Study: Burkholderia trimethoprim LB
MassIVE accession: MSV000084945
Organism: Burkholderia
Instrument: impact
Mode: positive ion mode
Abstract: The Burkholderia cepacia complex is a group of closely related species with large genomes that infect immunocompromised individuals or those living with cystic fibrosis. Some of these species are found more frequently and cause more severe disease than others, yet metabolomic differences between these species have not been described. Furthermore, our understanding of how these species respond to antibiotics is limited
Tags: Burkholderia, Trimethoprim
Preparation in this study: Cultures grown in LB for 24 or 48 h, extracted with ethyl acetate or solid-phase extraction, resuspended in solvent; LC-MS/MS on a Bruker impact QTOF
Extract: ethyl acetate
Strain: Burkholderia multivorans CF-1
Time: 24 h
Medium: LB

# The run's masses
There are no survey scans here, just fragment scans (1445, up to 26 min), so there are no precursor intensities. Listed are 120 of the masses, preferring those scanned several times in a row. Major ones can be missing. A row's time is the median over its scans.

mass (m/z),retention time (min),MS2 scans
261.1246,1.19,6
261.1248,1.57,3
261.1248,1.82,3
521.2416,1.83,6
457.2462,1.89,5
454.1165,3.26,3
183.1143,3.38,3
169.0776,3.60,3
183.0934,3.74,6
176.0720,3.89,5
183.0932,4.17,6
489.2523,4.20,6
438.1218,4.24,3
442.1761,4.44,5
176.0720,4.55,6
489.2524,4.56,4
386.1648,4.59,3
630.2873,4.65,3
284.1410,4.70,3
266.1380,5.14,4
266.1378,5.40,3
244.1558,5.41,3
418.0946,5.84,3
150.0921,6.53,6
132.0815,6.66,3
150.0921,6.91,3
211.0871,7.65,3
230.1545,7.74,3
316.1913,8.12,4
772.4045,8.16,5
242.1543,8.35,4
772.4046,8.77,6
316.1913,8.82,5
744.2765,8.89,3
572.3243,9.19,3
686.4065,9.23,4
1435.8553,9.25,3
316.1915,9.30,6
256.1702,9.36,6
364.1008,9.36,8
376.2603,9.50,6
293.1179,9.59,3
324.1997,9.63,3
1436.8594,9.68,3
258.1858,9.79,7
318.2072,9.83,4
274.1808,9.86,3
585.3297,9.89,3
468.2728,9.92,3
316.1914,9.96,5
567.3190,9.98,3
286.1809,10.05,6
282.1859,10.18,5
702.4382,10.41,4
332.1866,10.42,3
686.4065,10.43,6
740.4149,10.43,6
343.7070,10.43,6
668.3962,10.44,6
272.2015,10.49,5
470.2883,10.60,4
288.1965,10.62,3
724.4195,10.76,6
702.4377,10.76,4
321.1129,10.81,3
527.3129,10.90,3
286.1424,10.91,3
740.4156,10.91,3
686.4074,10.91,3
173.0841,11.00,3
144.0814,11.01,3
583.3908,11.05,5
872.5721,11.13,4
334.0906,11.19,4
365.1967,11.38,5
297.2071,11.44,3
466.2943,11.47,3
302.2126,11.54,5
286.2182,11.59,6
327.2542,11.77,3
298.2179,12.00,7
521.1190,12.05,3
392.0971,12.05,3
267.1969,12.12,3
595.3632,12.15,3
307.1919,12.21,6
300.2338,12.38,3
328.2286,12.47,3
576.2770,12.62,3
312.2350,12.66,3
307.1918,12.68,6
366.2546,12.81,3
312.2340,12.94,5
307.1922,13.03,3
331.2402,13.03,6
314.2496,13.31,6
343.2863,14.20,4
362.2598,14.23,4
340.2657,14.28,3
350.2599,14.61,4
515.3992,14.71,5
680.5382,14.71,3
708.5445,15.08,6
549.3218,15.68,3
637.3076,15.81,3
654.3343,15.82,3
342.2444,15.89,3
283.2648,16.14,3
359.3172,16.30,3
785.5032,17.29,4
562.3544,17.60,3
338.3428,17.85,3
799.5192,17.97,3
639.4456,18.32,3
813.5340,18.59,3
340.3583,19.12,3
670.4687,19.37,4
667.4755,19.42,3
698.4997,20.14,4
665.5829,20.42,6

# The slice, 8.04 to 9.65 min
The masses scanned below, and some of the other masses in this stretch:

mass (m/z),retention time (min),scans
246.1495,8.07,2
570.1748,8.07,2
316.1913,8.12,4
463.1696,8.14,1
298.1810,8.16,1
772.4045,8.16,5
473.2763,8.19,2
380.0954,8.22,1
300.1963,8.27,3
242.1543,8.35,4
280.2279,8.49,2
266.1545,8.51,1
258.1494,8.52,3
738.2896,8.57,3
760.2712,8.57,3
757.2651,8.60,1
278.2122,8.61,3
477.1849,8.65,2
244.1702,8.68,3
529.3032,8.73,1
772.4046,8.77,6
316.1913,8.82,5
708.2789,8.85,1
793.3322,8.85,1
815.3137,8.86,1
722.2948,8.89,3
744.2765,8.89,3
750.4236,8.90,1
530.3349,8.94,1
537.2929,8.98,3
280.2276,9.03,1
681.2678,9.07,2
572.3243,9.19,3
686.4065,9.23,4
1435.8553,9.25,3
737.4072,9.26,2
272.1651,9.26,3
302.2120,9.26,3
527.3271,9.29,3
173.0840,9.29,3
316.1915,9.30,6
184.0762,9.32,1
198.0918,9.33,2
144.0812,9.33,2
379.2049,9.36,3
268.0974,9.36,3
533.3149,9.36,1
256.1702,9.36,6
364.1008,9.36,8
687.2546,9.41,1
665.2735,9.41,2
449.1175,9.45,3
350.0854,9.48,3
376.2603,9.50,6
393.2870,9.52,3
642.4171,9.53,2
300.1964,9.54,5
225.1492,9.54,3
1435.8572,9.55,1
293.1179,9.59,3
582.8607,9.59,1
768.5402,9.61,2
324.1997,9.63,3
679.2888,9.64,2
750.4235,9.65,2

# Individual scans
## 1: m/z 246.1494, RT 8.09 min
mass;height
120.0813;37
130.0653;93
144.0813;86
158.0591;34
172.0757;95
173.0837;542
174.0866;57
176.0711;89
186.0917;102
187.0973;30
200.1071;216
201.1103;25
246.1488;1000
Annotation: C15H20NO2+; most likely C15H19NO2 as [M+H]+. No structure assigned. Estimated probability 0.98. Class: Quinolines and derivatives.
Peak formulas, by exact mass:
- m/z 120.0813 C8H10N+ (loss of C7H10O2)
- m/z 130.0653 C9H8N+ (loss of C6H12O2)
- m/z 144.0813 C10H10N+ (loss of C5H10O2)
- m/z 158.0591 C10H8NO+ (loss of C5H12O)
- m/z 172.0757 C11H10NO+ (loss of C4H10O)
- m/z 176.0711 C10H10NO2+ (loss of C5H10)
- m/z 186.0917 C12H12NO+ (loss of C3H8O)
- m/z 200.1071 C13H14NO+ (loss of C2H6O)
- m/z 246.1488 C15H20NO2+ precursor

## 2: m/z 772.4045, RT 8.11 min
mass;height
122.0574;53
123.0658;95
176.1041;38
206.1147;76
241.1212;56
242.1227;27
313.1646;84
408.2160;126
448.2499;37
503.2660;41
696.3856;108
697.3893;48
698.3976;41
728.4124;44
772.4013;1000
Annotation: Mass differences fit CO2 to 728.4124, C2H2O3 to 698.3976. Formula: undetermined. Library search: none.

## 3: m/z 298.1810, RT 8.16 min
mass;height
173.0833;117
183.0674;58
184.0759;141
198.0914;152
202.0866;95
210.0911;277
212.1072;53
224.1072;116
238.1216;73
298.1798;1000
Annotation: The ion is best explained as C19H24NO2+.
Peak formulas, by exact mass:
- m/z 184.0759 C12H10NO+ (loss of C7H14O)
- m/z 198.0914 C13H12NO+ (loss of C6H12O)
- m/z 202.0866 C12H12NO2+ (loss of C7H12)
- m/z 210.0911 C14H12NO+ (loss of C5H12O)
- m/z 212.1072 C14H14NO+ (loss of C5H10O)
- m/z 224.1072 C15H14NO+ (loss of C4H10O)
- m/z 238.1216 C16H16NO+ (loss of C3H8O)
- m/z 298.1798 C19H24NO2+ precursor

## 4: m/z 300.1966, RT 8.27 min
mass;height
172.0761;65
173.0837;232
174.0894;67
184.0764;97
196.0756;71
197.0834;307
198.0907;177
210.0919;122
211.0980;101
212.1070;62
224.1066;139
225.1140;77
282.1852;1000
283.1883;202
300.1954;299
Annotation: C19H26NO2+; most likely C19H25NO2 as [M+H]+. No structure assigned. Estimated probability 0.93. Class: Quinolines and derivatives.
Structure candidates for C19H25NO2 [M+H]+, most likely first:
- 2-[(E)-1-hydroxynon-2-enyl]-3-methyl-1H-quinolin-4-one, CCCCCCC=CC(O)c1[nH]c2ccccc2c(=O)c1C, p=6%
- CCCCCC(O)C=CCc1[nH]c2ccccc2c(=O)c1C (in silico), p=6%
- none of these, p=88%
Peak formulas, by exact mass:
- m/z 172.0761 C11H10NO+ (loss of C8H16O)
- m/z 184.0764 C12H10NO+ (loss of C7H16O)
- m/z 198.0907 C13H12NO+ (loss of C6H14O)
- m/z 212.1070 C14H14NO+ (loss of C5H12O)
- m/z 282.1852 C19H24NO+ (loss of H2O)
- m/z 300.1954 C19H26NO2+ precursor

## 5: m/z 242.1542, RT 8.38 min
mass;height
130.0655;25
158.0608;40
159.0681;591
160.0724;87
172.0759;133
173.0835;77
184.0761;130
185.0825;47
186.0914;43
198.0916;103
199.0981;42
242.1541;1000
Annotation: Neutral formula C16H19NO ([M+H]+); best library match 2-(hept-2-en-1-yl)quinolin-4(1H)-one, SMILES CCCCC=CCc1cc(=O)c2ccccc2[nH]1. Compound class: Organoheterocyclic compounds / Quinolines and derivatives.
Peak formulas, by exact mass:
- m/z 130.0655 C9H8N+ (loss of C7H12O)
- m/z 158.0608 C10H8NO+ from *Cc1cc(=O)c2ccccc2[nH]1
- m/z 172.0759 C11H10NO+ (loss of C5H10)
- m/z 184.0761 C12H10NO+ from *C=CCc1cc(=O)c2ccccc2[nH]1
- m/z 186.0914 C12H12NO+ from *C=CCc1cc(=O)c2ccccc2[nH]1
- m/z 198.0916 C13H12NO+ (loss of C3H8)
- m/z 242.1541 C16H20NO+ precursor

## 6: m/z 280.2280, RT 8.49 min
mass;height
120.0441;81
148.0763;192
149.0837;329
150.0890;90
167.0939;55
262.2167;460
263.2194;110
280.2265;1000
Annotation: C17H30NO2+; most likely C17H29NO2 as [M+H]+. No structure assigned. Estimated probability 0.88.
Peak formulas, by exact mass:
- m/z 120.0441 C7H6NO+
- m/z 148.0763 C9H10NO+
- m/z 262.2167 C17H28NO+ (loss of H2O)
- m/z 280.2265 C17H30NO2+ precursor

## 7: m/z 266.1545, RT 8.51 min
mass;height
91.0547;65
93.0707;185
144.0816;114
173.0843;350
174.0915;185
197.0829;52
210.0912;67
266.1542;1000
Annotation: C18H20NO+; most likely C18H19NO as [M+H]+. No structure assigned. Estimated probability 0.87. Class: Quinolines and derivatives.
Peak formulas, by exact mass:
- m/z 91.0547 C7H7+ (loss of C11H13NO)
- m/z 93.0707 C7H9+ (loss of C11H11NO)
- m/z 144.0816 C10H10N+ (loss of C8H10O)
- m/z 174.0915 C11H12NO+ (loss of C7H8)
- m/z 210.0912 C14H12NO+ (loss of C4H8)
- m/z 266.1542 C18H20NO+ precursor

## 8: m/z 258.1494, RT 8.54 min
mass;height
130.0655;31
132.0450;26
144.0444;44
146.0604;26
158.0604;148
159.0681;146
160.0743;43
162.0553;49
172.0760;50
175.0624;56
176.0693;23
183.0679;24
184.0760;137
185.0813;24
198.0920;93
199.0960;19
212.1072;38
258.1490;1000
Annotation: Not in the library, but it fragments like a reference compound (CCCCCC=CCc1c(C)c(O)c2ccccc2[n+]1[O-]) offset by -28.0313 = -C2H4. 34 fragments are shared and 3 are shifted. Ion C16H20NO2+, neutral C16H19NO2.
Peak formulas, by exact mass:
- m/z 130.0655 C9H8N+ (loss of C7H12O2)
- m/z 132.0450 C8H6NO+ (loss of C8H14O)
- m/z 144.0444 C9H6NO+ (loss of C7H14O)
- m/z 146.0604 C9H8NO+ (loss of C7H12O)
- m/z 158.0604 C10H8NO+ (loss of C6H12O)
- m/z 162.0553 C9H8NO2+ (loss of C7H12)
- m/z 172.0760 C11H10NO+ (loss of C5H10O)
- m/z 184.0760 C12H10NO+ (loss of C4H10O)
- m/z 198.0920 C13H12NO+ (loss of C3H8O)
- m/z 212.1072 C14H14NO+ (loss of C2H6O)
- m/z 258.1490 C16H20NO2+ precursor

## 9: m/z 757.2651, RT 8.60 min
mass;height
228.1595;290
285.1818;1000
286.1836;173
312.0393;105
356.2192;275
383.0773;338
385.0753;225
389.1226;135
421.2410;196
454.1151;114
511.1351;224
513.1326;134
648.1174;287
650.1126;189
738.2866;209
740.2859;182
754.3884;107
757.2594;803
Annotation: Formula candidates: C28H45N4O20+ 0.09. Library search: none.

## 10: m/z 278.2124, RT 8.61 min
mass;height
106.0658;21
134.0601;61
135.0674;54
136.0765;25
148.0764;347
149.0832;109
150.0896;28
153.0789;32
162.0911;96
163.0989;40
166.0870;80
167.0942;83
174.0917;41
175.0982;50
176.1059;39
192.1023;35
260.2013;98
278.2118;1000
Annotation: Ion formula C17H28NO2+; adduct and structure open. Estimated probability 1.00.
Peak formulas, by exact mass:
- m/z 106.0658 C7H8N+ (loss of C10H20O2)
- m/z 134.0601 C8H8NO+ (loss of C9H20O)
- m/z 136.0765 C8H10NO+ (loss of C9H18O)
- m/z 148.0764 C9H10NO+ (loss of C8H18O)
- m/z 162.0911 C10H12NO+ (loss of C7H16O)
- m/z 166.0870 C9H12NO2+ (loss of C8H16)
- m/z 176.1059 C11H14NO+ (loss of C6H14O)
- m/z 192.1023 C11H14NO2+ (loss of C6H14)
- m/z 260.2013 C17H26NO+ (loss of H2O)
- m/z 278.2118 C17H28NO2+ precursor

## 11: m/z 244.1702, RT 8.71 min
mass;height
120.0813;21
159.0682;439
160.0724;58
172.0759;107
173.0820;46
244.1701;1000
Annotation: Best structure, with high confidence: HHQ, CCCCCCCc1cc(=O)c2ccccc2[nH]1 (C16H21NO, [M+H]+). Estimated probability 1.00. Class: Quinolines and derivatives.
Structure candidates for C16H21NO [M+H]+, most likely first:
- HHQ, CCCCCCCc1cc(=O)c2ccccc2[nH]1, p=100%
- none of these, p=0%
Peak formulas, by exact mass:
- m/z 120.0813 C8H10N+ (loss of C8H12O)
- m/z 172.0759 C11H10NO+ from *CCc1cc(=O)c2ccccc2[nH]1
- m/z 244.1701 C16H22NO+ precursor

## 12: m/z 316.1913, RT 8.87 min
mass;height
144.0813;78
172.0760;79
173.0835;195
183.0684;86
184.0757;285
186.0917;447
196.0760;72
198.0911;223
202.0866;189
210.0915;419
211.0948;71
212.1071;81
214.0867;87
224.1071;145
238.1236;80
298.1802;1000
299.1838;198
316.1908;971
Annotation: C19H26NO3+; most likely C19H25NO3 as [M+H]+. No structure assigned. Estimated probability 0.92.
Peak formulas, by exact mass:
- m/z 144.0813 C10H10N+ (loss of C9H16O3)
- m/z 172.0760 C11H10NO+ (loss of C8H16O2)
- m/z 184.0757 C12H10NO+ (loss of C7H16O2)
- m/z 186.0917 C12H12NO+ (loss of C7H14O2)
- m/z 198.0911 C13H12NO+ (loss of C6H14O2)
- m/z 202.0866 C12H12NO2+ (loss of C7H14O)
- m/z 212.1071 C14H14NO+ (loss of C5H12O2)
- m/z 214.0867 C13H12NO2+ (loss of C6H14O)
- m/z 238.1236 C16H16NO+
- m/z 298.1802 C19H24NO2+ (loss of H2O)
- m/z 316.1908 C19H26NO3+ precursor

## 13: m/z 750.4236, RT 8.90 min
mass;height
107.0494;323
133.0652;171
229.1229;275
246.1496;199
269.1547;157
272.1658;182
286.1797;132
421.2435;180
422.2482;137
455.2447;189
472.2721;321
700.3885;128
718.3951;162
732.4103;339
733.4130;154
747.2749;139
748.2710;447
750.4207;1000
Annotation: Mass differences fit H2O to 732.4103, CH4O to 718.3951. Formula: undetermined. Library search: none.

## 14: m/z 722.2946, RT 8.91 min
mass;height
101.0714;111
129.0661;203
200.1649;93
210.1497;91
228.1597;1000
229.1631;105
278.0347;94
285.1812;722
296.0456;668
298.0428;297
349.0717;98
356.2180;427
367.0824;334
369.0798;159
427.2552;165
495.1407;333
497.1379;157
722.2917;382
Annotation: Low-mass fragments fit 101.0714 C4H9N2O+. Formula candidates: C37H44N3O12+ 0.23; C41H44N3O7S+ 0.08. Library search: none.

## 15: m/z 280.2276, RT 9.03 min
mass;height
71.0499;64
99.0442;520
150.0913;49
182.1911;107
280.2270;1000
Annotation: Ion formula C17H30NO2+; adduct and structure open. Estimated probability 0.99.
Peak formulas, by exact mass:
- m/z 71.0499 C4H7O+
- m/z 99.0442 C5H7O2+ (loss of C12H23N)
- m/z 150.0913 C9H12NO+ (loss of C8H18O)
- m/z 182.1911 C12H24N+ (loss of C5H6O2)
- m/z 280.2270 C17H30NO2+ precursor

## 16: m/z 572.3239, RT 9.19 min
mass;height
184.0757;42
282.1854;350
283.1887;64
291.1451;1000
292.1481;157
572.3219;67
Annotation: Formula candidates: C32H46NO8+ 0.20. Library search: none.

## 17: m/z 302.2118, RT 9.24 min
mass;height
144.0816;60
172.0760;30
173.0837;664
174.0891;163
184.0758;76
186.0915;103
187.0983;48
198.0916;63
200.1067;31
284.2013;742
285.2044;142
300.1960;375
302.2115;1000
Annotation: C19H28NO2+; most likely C19H27NO2 as [M+H]+. No structure assigned. Estimated probability 1.00. Class: Quinolines and derivatives.
Structure candidates for C19H27NO2 [M+H]+, most likely first:
- CCCCCCCCCc1c(C)c(O)c2ccccc2[n+]1[O-], p=26%
- Cc1c(CCCCCCCCCO)[nH]c2ccccc2c1=O (in silico), p=4%
- none of these, p=70%
Peak formulas, by exact mass:
- m/z 144.0816 C10H10N+ (loss of C9H18O2)
- m/z 172.0760 C11H10NO+ (loss of C8H18O)
- m/z 186.0915 C12H12NO+ (loss of C7H16O)
- m/z 200.1067 C13H14NO+ (loss of C6H14O)
- m/z 284.2013 C19H26NO+ (loss of H2O)
- m/z 302.2115 C19H28NO2+ precursor

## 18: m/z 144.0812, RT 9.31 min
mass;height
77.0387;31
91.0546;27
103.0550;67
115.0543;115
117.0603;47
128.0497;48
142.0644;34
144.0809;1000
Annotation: Ion formula C10H10N+; adduct and structure open. Estimated probability 1.00.
Peak formulas, by exact mass:
- m/z 77.0387 C6H5+ (loss of C4H5N)
- m/z 91.0546 C7H7+ (loss of C3H3N)
- m/z 103.0550 C8H7+ (loss of C2H3N)
- m/z 115.0543 C9H7+ (loss of CH3N)
- m/z 128.0497 C9H6N+ (loss of CH4)
- m/z 144.0809 C10H10N+ precursor

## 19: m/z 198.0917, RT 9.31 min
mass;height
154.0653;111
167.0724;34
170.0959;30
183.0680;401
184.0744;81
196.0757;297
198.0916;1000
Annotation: Ion formula C13H12NO+; adduct and structure open. Estimated probability 1.00.
Peak formulas, by exact mass:
- m/z 154.0653 C11H8N+ (loss of C2H4O)
- m/z 170.0959 C12H12N+ (loss of CO)
- m/z 198.0916 C13H12NO+ precursor

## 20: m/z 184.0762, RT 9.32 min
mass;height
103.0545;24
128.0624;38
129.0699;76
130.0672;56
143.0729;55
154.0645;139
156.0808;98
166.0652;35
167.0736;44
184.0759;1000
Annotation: Ion formula C12H10NO+; adduct and structure open. Estimated probability 0.92.
Peak formulas, by exact mass:
- m/z 103.0545 C8H7+ (loss of C4H3NO)
- m/z 129.0699 C10H9+ (loss of C2HNO)
- m/z 130.0672 C9H8N+ (loss of C3H2O)
- m/z 154.0645 C11H8N+ (loss of CH2O)
- m/z 156.0808 C11H10N+ (loss of CO)
- m/z 166.0652 C12H8N+ (loss of H2O)
- m/z 184.0759 C12H10NO+ precursor

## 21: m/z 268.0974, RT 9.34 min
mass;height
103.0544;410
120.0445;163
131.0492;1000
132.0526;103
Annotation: C16H14NO3+; most likely C16H13NO3 as [M+H]+. No structure assigned. Estimated probability 0.98. Class: Cinnamic acids and derivatives.
Structure candidates for C16H13NO3 [M+H]+, most likely first:
- 2-[[(E)-3-phenylprop-2-enoyl]amino]benzoic acid, O=C(C=Cc1ccccc1)Nc1ccccc1C(=O)O, p=37%
- none of these, p=63%
Peak formulas, by exact mass:
- m/z 103.0544 C8H7+ (loss of C8H7NO3)
- m/z 120.0445 C7H6NO+ (loss of C9H8O2)
- m/z 131.0492 C9H7O+ (loss of C7H7NO2)

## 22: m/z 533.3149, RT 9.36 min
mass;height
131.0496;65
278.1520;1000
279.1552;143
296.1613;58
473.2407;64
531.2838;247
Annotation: Likely 2-[(E)-hept-2-enyl]-3-methyl-1H-quinolin-4-one, CCCCC=CCc1[nH]c2ccccc2c(=O)c1C (C17H21NO, [2M+Na]+). This ion alone may not settle the call. Estimated probability 0.73.
Peak formulas, by exact mass:
- m/z 131.0496 C9H7O+
- m/z 296.1613 C17H23NNaO2+

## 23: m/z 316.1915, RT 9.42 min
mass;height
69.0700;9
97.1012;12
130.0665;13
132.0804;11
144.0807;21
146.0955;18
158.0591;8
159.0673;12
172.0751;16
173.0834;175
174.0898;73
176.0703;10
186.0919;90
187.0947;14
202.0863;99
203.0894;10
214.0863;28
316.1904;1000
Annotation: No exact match. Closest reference: HMHQ, CCCCCCCc1nc2ccccc2c(O)c1C ([M+H]+ 258.1852), shifted by +58.0055 (+C2H2O2). (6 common, 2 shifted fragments) That gives C19H25NO3 ([M+H]+). The formula is firmer than the structure.
Peak formulas, by exact mass:
- m/z 130.0665 C9H8N+ (loss of C10H18O3)
- m/z 144.0807 C10H10N+ (loss of C9H16O3)
- m/z 172.0751 C11H10NO+ (loss of C8H16O2)
- m/z 186.0919 C12H12NO+ (loss of C7H14O2)
- m/z 202.0863 C12H12NO2+ (loss of C7H14O)
- m/z 316.1904 C19H26NO3+ precursor

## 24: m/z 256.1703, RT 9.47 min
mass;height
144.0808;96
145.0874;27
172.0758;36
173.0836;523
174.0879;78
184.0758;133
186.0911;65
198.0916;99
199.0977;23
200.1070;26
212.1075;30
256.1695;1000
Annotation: Elutes with scan 22, and the two masses fit one molecule, C17H21NO, as [2M+Na]+ there and [M+H]+ here. From this scan alone: [M+H]+ of 2-(2-Heptenyl)-3-methyl-4-quinolinol (C17H21NO); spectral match. CCCCC=CCc1[nH]c2ccccc2c(=O)c1C. Class: Organoheterocyclic compounds > Quinolines and derivatives.
Peak formulas, by exact mass:
- m/z 144.0808 C10H10N+ (loss of C7H12O)
- m/z 172.0758 C11H10NO+ from *Cc1[nH]c2ccccc2c(=O)c1C
- m/z 184.0758 C12H10NO+ (loss of C5H12)
- m/z 186.0911 C12H12NO+ (loss of C5H10)
- m/z 198.0916 C13H12NO+ from *C=CCc1[nH]c2ccccc2c(=O)c1C
- m/z 200.1070 C13H14NO+ from *C=CCc1[nH]c2ccccc2c(=O)c1C
- m/z 212.1075 C14H14NO+ (loss of C3H8)
- m/z 256.1695 C17H22NO+ precursor

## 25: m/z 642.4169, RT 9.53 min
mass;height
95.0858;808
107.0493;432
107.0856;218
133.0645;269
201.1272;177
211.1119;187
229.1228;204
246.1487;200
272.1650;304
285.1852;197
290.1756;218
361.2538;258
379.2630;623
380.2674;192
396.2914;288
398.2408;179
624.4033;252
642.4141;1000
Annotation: Precursor ion composition C34H61NO8P+; no structure assigned.
Peak formulas, by exact mass:
- m/z 95.0858 C7H11+
- m/z 107.0493 C7H7O+
- m/z 107.0856 C8H11+
- m/z 133.0645 C9H9O+
- m/z 201.1272 C14H17O+
- m/z 246.1487 C15H20NO2+
- m/z 290.1756 C17H24NO3+
- m/z 379.2630 C19H40O5P+
- m/z 396.2914 C19H43NO5P+
- m/z 624.4033 C34H59NO7P+ (loss of H2O)
- m/z 642.4141 C34H61NO8P+ precursor

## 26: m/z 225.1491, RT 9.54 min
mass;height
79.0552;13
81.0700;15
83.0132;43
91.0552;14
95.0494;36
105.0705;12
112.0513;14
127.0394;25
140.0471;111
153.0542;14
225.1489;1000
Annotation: C13H21O3+; most likely C13H20O3 as [M+H]+. No structure assigned. Estimated probability 0.98. Class: Pyrans.
Structure candidates for C13H20O3 [M+H]+, most likely first:
- Violapyrone I, CCCCCCCc1cc(O)c(C)c(=O)o1, p=12%
- Violapyrone B, Cc1c(O)cc(CCCCC(C)C)oc1=O, p=8%
- none of these, p=80%
Peak formulas, by exact mass:
- m/z 79.0552 C6H7+ (loss of C7H14O3)
- m/z 81.0700 C6H9+ (loss of C7H12O3)
- m/z 83.0132 C4H3O2+ (loss of C9H18O)
- m/z 91.0552 C7H7+ (loss of C6H14O3)
- m/z 95.0494 C6H7O+ (loss of C7H14O2)
- m/z 105.0705 C8H9+ (loss of C5H12O3)
- m/z 127.0394 C6H7O3+ (loss of C7H14)
- m/z 153.0542 C8H9O3+ (loss of C5H12)
- m/z 225.1489 C13H21O3+ precursor

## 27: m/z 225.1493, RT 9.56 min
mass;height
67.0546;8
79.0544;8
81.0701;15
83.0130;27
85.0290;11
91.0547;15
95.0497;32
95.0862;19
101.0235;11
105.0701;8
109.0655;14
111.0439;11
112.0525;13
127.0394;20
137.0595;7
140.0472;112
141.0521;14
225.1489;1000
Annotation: C13H21O3+; most likely C13H20O3 as [M+H]+. No structure assigned. Estimated probability 0.96. Class: Pyrans.
Structure candidates for C13H20O3 [M+H]+, most likely first:
- Violapyrone I, CCCCCCCc1cc(O)c(C)c(=O)o1, p=12%
- Violapyrone B, Cc1c(O)cc(CCCCC(C)C)oc1=O, p=8%
- none of these, p=80%
Peak formulas, by exact mass:
- m/z 67.0546 C5H7+ (loss of C8H14O3)
- m/z 79.0544 C6H7+ (loss of C7H14O3)
- m/z 81.0701 C6H9+ (loss of C7H12O3)
- m/z 83.0130 C4H3O2+ (loss of C9H18O)
- m/z 85.0290 C4H5O2+ (loss of C9H16O)
- m/z 91.0547 C7H7+ (loss of C6H14O3)
- m/z 95.0497 C6H7O+ (loss of C7H14O2)
- m/z 95.0862 C7H11+ (loss of C6H10O3)
- m/z 101.0235 C4H5O3+ (loss of C9H16)
- m/z 105.0701 C8H9+ (loss of C5H12O3)
- m/z 109.0655 C7H9O+ (loss of C6H12O2)
- m/z 111.0439 C6H7O2+ (loss of C7H14O)
- m/z 127.0394 C6H7O3+ (loss of C7H14)
- m/z 137.0595 C8H9O2+ (loss of C5H12O)
- m/z 225.1489 C13H21O3+ precursor

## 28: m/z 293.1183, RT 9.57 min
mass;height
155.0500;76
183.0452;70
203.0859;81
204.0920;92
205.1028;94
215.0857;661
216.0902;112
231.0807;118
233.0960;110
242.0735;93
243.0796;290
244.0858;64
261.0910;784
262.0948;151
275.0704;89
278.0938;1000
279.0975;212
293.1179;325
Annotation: C19H17O3+; most likely C19H16O3 as [M+H]+. No structure assigned. Estimated probability 1.00. Class: Benzene and substituted derivatives.
Peak formulas, by exact mass:
- m/z 155.0500 C11H7O+ (loss of C8H10O2)
- m/z 183.0452 C12H7O2+ (loss of C7H10O)
- m/z 203.0859 C16H11+ (loss of C3H6O3)
- m/z 205.1028 C16H13+ (loss of C3H4O3)
- m/z 215.0857 C17H11+ (loss of C2H6O3)
- m/z 231.0807 C17H11O+ (loss of C2H6O2)
- m/z 233.0960 C17H13O+ (loss of C2H4O2)
- m/z 243.0796 C18H11O+
- m/z 261.0910 C18H13O2+ (loss of CH4O)
- m/z 293.1179 C19H17O3+ precursor

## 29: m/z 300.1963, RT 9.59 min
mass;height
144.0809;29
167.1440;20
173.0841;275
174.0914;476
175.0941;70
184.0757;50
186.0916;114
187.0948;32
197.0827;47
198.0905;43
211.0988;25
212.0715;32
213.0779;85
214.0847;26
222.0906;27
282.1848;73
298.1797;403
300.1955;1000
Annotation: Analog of HMNQ (CCCCCCCCCc1[nH]c2ccccc2c(=O)c1C); mass difference +13.9793, +O -H2. (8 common, 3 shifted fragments) So [M+H]+ of C19H25NO2. Reads as CH2 oxidized to a carbonyl. The link is tentative.
Peak formulas, by exact mass:
- m/z 144.0809 C10H10N+ (loss of C9H16O2)
- m/z 174.0914 C11H12NO+ (loss of C8H14O)
- m/z 184.0757 C12H10NO+ (loss of C7H16O)
- m/z 186.0916 C12H12NO+ (loss of C7H14O)
- m/z 198.0905 C13H12NO+ (loss of C6H14O)
- m/z 214.0847 C13H12NO2+ (loss of C6H14)
- m/z 300.1955 C19H26NO2+ precursor

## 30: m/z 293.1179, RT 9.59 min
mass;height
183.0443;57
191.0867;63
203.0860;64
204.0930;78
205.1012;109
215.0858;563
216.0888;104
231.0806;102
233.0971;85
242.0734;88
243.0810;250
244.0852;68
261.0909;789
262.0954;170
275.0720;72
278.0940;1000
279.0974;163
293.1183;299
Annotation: C19H17O3+; most likely C19H16O3 as [M+H]+. No structure assigned. Estimated probability 1.00. Class: Benzene and substituted derivatives.
Peak formulas, by exact mass:
- m/z 183.0443 C12H7O2+ (loss of C7H10O)
- m/z 191.0867 C15H11+ (loss of C4H6O3)
- m/z 203.0860 C16H11+ (loss of C3H6O3)
- m/z 205.1012 C16H13+ (loss of C3H4O3)
- m/z 215.0858 C17H11+ (loss of C2H6O3)
- m/z 231.0806 C17H11O+ (loss of C2H6O2)
- m/z 233.0971 C17H13O+ (loss of C2H4O2)
- m/z 243.0810 C18H11O+
- m/z 261.0909 C18H13O2+ (loss of CH4O)
- m/z 293.1183 C19H17O3+ precursor

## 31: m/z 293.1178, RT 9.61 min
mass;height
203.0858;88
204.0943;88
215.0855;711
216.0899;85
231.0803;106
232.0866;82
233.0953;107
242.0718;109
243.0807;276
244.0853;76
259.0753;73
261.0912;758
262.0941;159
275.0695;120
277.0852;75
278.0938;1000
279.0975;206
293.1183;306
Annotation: C19H17O3+; most likely C19H16O3 as [M+H]+. No structure assigned. Estimated probability 1.00. Class: Benzene and substituted derivatives.
Peak formulas, by exact mass:
- m/z 203.0858 C16H11+ (loss of C3H6O3)
- m/z 215.0855 C17H11+ (loss of C2H6O3)
- m/z 231.0803 C17H11O+ (loss of C2H6O2)
- m/z 233.0953 C17H13O+ (loss of C2H4O2)
- m/z 243.0807 C18H11O+
- m/z 259.0753 C18H11O2+
- m/z 261.0912 C18H13O2+ (loss of CH4O)
- m/z 277.0852 C18H13O3+ (loss of CH4)
- m/z 293.1183 C19H17O3+ precursor

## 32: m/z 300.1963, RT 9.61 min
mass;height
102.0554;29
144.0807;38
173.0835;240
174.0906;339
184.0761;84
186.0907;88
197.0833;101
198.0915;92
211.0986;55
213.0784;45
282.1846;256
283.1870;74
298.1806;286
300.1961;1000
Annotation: C19H26NO2+; most likely C19H25NO2 as [M+H]+. No structure assigned. Estimated probability 0.97. Class: Quinolines and derivatives.
Structure candidates for C19H25NO2 [M+H]+, most likely first:
- CCCCCCC=CCc1c(C)c(O)c2ccccc2[n+]1[O-], p=15%
- 2-[(E)-1-hydroxynon-2-enyl]-3-methyl-1H-quinolin-4-one, CCCCCCC=CC(O)c1[nH]c2ccccc2c(=O)c1C, p=6%
- CCCCCCC1OC1Cc1[nH]c2ccccc2c(=O)c1C (in silico), p=3%
- CCCCCCCC(=O)Cc1[nH]c2ccccc2c(=O)c1C (in silico), p=3%
- none of these, p=73%
Peak formulas, by exact mass:
- m/z 102.0554 C4H8NO2+ (loss of C15H18)
- m/z 144.0807 C10H10N+ (loss of C9H16O2)
- m/z 174.0906 C11H12NO+ (loss of C8H14O)
- m/z 184.0761 C12H10NO+ (loss of C7H16O)
- m/z 186.0907 C12H12NO+ (loss of C7H14O)
- m/z 198.0915 C13H12NO+ (loss of C6H14O)
- m/z 282.1846 C19H24NO+ (loss of H2O)
- m/z 300.1961 C19H26NO2+ precursor

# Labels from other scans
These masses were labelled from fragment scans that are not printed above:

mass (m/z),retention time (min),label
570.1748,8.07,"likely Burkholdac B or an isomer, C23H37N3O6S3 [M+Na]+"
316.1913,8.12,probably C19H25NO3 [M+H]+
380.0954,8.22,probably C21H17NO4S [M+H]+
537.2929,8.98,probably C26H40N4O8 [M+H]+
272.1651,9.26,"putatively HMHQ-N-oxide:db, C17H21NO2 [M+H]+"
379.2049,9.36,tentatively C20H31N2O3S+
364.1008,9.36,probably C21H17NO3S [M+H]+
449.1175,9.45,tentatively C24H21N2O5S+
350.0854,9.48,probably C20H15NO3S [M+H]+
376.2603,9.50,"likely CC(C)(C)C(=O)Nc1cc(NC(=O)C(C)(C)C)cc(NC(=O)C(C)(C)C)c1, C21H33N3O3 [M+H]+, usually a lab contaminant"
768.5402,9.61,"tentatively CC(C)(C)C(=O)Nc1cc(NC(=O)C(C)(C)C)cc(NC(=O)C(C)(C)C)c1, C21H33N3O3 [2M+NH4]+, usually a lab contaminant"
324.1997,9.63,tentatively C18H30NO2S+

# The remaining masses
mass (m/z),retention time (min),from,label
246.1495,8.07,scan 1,probably C15H19NO2 [M+H]+
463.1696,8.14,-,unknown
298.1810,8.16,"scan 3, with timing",probably [M+H-H2O]+ of the molecule that gives 316.1913 (C19H25NO3)
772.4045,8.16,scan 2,unknown
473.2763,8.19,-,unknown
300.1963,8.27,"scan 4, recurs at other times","probably C19H25NO2 [M+H]+ (perhaps background, or a peak's tail)"
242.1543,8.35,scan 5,"putatively 2-(hept-2-en-1-yl)quinolin-4(1H)-one, C16H19NO [M+H]+"
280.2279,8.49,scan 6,probably C17H29NO2 [M+H]+
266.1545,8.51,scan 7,probably C18H19NO [M+H]+
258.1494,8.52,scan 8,C16H20NO2+
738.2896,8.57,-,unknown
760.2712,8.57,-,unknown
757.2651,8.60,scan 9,unknown
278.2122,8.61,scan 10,C17H28NO2+
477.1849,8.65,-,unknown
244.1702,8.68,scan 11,"HHQ, C16H21NO [M+H]+"
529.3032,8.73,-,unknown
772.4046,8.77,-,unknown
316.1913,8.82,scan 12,probably C19H25NO3 [M+H]+
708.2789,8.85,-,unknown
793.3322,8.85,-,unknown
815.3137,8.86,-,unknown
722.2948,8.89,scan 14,unknown
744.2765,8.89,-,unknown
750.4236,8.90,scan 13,unknown
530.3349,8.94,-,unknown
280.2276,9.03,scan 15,C17H30NO2+
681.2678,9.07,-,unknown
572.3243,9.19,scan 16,unknown
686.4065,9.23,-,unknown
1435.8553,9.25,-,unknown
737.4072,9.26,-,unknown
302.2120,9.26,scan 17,probably C19H27NO2 [M+H]+
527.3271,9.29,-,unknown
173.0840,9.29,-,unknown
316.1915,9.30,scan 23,probably C19H25NO3 [M+H]+
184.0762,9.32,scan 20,C12H10NO+
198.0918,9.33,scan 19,C13H12NO+
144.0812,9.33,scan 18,C10H10N+
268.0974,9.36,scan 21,probably C16H13NO3 [M+H]+
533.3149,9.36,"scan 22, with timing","likely 2-[(E)-hept-2-enyl]-3-methyl-1H-quinolin-4-one, C17H21NO [2M+Na]+, though it may just be [2M+Na]+ of the molecule that gives 256.1702 (putatively 2-(2-Heptenyl)-3-methyl-4-quinolinol)"
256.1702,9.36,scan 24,"putatively 2-(2-Heptenyl)-3-methyl-4-quinolinol, C17H21NO [M+H]+"
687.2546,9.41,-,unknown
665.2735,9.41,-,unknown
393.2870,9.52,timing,"probably [M+NH4]+ of the molecule that gives 376.2603 (C21H33N3O3), usually a lab contaminant"
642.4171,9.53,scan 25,C34H61NO8P+
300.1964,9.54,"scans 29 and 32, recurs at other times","probably C19H25NO2 [M+H]+ (perhaps background, or a peak's tail)"
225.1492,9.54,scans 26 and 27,probably C13H20O3 [M+H]+
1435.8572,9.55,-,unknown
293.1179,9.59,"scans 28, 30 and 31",probably C19H16O3 [M+H]+
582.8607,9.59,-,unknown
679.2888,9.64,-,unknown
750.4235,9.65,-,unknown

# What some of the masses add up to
- At 8.12 min, 2 masses probably come from one molecule, C19H25NO3: 316.1913 [M+H]+ and 298.1810 [M+H-H2O]+.
- At 9.50 min, 2 masses probably come from one molecule, likely CC(C)(C)C(=O)Nc1cc(NC(=O)C(C)(C)C)cc(NC(=O)C(C)(C)C)c1 (C21H33N3O3), usually a lab contaminant: 376.2603 [M+H]+ and 393.2870 [M+NH4]+.